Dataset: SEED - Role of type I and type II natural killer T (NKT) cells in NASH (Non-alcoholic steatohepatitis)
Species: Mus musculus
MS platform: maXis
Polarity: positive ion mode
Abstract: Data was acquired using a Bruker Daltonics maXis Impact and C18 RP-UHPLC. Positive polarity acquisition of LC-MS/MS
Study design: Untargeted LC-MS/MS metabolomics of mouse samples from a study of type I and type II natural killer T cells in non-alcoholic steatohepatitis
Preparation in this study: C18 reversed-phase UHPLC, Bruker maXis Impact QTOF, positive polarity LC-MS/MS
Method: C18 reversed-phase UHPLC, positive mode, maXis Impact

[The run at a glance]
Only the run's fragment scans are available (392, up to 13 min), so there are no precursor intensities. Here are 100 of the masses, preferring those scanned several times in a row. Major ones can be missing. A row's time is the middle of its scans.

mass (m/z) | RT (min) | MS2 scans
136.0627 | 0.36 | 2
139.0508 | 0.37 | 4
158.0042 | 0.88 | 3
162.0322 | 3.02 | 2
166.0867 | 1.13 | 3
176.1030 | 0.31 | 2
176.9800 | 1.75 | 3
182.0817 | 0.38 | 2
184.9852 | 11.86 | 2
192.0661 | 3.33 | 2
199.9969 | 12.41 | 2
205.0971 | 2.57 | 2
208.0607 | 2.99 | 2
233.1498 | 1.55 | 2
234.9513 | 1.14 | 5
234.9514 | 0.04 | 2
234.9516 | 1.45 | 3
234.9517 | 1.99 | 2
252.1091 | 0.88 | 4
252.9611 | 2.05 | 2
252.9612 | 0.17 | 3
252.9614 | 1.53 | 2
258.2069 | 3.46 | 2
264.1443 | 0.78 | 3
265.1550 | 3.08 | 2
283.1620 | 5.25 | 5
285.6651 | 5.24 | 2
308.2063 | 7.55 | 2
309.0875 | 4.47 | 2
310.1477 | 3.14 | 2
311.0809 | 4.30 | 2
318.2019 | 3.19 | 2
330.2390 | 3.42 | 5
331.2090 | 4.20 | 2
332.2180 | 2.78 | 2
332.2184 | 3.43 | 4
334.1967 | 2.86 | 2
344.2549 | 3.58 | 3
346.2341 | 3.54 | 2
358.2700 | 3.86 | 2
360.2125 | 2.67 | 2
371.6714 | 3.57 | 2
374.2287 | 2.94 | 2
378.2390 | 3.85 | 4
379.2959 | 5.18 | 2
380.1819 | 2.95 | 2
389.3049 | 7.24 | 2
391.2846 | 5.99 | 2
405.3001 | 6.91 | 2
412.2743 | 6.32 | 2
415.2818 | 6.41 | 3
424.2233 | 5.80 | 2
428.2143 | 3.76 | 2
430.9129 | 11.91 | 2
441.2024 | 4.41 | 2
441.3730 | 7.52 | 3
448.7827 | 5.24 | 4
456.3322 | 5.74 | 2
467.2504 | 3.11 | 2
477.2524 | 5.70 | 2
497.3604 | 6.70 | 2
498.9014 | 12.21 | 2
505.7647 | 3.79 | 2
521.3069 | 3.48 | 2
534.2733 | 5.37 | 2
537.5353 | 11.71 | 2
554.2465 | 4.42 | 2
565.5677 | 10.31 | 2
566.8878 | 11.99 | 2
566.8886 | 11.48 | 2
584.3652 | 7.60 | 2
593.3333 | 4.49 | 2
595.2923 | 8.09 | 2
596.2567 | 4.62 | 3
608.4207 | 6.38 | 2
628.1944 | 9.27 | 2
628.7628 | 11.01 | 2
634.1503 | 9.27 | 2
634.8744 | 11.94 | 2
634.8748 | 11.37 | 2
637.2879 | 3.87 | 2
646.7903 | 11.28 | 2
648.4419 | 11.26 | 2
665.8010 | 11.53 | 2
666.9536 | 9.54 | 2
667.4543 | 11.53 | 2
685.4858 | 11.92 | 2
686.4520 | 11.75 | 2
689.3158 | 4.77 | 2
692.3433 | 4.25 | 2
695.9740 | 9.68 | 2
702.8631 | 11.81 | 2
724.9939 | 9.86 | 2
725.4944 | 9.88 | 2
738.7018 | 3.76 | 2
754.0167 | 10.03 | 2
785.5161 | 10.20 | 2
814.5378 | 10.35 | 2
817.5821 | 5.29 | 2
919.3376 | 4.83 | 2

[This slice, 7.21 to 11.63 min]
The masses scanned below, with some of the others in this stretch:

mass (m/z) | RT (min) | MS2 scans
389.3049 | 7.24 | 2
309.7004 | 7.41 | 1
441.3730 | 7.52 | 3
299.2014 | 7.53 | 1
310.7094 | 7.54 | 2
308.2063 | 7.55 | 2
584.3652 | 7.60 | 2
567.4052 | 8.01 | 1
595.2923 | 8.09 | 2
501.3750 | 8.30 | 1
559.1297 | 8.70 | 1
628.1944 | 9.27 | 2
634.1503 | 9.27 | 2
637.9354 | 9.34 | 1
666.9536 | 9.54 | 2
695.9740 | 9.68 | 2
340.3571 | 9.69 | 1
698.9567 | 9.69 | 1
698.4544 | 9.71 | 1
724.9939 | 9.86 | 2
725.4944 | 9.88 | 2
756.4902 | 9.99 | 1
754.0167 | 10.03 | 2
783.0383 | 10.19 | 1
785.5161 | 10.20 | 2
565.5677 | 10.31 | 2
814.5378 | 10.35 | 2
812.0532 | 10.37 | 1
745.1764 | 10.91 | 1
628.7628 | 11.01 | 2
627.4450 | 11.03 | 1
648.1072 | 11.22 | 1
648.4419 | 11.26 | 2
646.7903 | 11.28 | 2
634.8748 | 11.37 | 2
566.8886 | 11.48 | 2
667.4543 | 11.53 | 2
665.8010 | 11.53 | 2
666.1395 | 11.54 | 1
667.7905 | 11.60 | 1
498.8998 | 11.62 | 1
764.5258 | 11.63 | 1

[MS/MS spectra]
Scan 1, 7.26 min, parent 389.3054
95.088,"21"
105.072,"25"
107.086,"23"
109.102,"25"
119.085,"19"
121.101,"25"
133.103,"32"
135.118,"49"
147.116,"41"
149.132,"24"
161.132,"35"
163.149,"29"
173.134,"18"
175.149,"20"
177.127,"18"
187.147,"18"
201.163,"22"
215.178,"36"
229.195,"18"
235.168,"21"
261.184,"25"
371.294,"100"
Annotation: Ion formula C25H41O3+; adduct and structure open. This scan alone may not settle the call.

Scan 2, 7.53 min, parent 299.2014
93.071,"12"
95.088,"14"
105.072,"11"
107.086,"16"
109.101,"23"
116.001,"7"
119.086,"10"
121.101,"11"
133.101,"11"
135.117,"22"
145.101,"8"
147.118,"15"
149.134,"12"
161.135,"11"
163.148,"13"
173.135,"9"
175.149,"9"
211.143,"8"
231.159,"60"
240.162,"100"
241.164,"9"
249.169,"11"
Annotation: Small ions: 145.101 C11H13+, 133.101 C10H13+, 121.101 C9H13+, 119.086 C9H11+, 107.086 C8H11+.

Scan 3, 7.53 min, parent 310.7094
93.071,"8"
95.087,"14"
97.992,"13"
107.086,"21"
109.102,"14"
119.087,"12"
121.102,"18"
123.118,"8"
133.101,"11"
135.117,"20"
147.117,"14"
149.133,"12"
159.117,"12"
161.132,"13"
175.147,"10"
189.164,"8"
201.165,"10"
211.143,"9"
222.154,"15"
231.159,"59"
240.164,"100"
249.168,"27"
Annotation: Small ions: 107.086 C8H11+.

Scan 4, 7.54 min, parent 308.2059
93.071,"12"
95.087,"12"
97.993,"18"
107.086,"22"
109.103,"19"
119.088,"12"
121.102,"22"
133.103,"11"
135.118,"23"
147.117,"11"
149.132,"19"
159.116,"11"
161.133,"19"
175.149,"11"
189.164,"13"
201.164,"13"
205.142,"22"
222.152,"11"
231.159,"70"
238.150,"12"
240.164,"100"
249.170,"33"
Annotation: Small ions: 161.133 C12H17+, 147.117 C11H15+, 135.118 C10H15+, 121.102 C9H13+, 107.086 C8H11+.

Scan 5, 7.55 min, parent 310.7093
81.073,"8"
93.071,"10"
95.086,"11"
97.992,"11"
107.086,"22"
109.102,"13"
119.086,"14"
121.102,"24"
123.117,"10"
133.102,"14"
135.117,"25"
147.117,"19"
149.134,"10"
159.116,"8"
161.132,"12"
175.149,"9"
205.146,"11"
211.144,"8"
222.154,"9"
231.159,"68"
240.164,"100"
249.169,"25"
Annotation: Small ions: 109.102 C8H13+, 107.086 C8H11+, 95.086 C7H11+.

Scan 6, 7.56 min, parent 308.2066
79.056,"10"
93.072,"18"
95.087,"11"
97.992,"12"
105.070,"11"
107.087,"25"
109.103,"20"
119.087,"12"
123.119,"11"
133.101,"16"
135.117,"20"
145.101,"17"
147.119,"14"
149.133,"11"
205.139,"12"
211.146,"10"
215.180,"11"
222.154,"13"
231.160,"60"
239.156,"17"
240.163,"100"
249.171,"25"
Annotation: Small ions: 149.133 C11H17+, 105.070 C8H9+.

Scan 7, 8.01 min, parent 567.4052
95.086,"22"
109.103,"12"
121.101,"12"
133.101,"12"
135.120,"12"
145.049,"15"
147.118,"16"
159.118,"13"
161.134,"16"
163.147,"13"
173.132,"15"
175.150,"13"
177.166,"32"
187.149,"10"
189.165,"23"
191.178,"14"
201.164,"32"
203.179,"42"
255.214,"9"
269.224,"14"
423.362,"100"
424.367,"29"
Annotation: Tentative composition C36H55O5+. This scan alone may not settle the call.

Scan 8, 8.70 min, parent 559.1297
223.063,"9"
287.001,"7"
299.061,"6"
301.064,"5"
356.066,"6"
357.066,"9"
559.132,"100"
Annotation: Reads as siloxane background ion. This scan alone may not settle the call.

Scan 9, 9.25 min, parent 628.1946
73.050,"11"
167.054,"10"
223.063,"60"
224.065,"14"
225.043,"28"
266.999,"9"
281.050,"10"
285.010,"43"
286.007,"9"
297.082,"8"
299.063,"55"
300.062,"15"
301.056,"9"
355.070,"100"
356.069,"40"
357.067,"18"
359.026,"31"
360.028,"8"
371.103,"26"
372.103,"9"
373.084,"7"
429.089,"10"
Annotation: Reads as siloxane background ion.

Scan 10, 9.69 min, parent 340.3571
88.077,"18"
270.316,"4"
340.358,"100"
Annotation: Ion formula C22H46NO+; adduct and structure open. This scan alone may not settle the call.

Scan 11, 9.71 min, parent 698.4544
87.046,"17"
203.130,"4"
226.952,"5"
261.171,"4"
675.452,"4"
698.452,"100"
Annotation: Reads as siloxane background ion. This scan alone may not settle the call.

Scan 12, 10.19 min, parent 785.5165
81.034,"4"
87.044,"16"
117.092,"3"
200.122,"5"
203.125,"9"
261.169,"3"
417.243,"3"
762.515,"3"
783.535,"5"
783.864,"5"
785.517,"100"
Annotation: Small ions: 87.044 C4H7O2+, 81.034 C5H5O+.

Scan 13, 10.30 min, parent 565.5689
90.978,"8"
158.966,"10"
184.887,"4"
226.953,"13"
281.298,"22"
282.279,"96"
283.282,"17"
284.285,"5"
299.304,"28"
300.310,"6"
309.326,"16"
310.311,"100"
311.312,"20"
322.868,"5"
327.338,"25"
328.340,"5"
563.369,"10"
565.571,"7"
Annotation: Tentative composition C36H73N2O2+. The call may need more than this one scan.

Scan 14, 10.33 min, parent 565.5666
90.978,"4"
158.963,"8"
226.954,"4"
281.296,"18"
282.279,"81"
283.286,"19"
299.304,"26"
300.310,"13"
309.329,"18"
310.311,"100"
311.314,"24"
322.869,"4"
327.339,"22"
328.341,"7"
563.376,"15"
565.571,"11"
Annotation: Tentative composition C36H73N2O2+. The call may need more than this one scan.

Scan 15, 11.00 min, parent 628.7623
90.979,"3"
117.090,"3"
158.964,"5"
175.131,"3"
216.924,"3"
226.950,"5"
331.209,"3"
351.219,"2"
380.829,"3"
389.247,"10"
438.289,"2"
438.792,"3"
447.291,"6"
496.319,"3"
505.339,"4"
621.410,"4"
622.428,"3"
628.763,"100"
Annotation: Reads as inorganic or metal-containing ion. This scan alone may not settle the call.

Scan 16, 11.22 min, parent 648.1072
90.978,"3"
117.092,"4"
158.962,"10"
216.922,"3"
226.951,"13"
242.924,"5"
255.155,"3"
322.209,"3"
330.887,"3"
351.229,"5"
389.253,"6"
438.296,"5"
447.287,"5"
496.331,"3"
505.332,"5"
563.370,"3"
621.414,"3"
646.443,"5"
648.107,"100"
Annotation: Reads as inorganic or metal-containing ion. This scan alone may not settle the call.

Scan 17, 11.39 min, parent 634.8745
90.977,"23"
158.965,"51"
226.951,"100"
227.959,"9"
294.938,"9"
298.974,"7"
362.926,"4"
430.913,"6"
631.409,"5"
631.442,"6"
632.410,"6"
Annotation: Reads as salt cluster ion.

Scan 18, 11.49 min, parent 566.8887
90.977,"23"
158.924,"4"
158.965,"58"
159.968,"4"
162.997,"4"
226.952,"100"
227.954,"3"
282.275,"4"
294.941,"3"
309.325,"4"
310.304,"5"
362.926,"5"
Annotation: Reads as salt cluster ion.

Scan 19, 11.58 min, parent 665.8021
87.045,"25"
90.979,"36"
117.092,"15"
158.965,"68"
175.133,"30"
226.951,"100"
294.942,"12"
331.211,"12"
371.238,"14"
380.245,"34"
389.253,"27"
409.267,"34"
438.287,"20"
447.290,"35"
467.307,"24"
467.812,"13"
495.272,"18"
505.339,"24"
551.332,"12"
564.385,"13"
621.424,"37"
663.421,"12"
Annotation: Reads as inorganic or metal-containing ion. This scan alone may not settle the call.

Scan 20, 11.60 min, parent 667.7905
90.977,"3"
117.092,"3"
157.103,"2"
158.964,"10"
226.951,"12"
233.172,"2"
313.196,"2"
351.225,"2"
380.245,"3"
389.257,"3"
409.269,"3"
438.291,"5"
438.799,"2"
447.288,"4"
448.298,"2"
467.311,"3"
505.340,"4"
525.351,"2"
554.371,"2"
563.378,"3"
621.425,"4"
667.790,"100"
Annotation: Reads as inorganic or metal-containing ion. This scan alone may not settle the call.

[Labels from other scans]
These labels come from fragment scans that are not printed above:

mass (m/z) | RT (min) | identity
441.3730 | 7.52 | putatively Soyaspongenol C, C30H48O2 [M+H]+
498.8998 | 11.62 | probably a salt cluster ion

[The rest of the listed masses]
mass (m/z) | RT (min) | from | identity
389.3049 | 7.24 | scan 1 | probably C25H41O3+
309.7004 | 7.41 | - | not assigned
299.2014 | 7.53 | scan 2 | not assigned
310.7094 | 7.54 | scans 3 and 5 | not assigned
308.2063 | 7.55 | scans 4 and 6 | not assigned
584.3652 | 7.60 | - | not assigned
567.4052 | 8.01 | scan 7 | tentatively C36H55O5+
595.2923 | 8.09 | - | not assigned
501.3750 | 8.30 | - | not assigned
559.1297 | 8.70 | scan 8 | probably a siloxane background ion
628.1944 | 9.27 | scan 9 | probably a siloxane background ion
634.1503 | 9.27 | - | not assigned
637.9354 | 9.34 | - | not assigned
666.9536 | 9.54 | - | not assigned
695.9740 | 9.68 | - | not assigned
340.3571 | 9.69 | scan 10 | probably C22H46NO+
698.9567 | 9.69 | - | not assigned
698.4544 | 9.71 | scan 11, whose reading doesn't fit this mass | not assigned
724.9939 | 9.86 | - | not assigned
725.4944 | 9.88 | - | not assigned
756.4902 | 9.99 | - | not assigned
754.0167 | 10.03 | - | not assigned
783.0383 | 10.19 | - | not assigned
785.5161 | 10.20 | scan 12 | not assigned
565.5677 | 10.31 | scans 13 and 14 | tentatively C36H73N2O2+
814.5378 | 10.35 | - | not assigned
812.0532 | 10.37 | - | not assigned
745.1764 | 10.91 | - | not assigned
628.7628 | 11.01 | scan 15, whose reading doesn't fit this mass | not assigned
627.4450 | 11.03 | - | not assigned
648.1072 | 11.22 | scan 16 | probably an inorganic or metal-containing ion
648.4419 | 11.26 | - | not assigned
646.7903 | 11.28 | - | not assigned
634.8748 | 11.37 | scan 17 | probably a salt cluster ion
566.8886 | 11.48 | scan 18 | probably a salt cluster ion
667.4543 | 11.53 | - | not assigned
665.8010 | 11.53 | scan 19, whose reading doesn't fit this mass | not assigned
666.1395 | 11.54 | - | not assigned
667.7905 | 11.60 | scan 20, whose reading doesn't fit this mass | not assigned
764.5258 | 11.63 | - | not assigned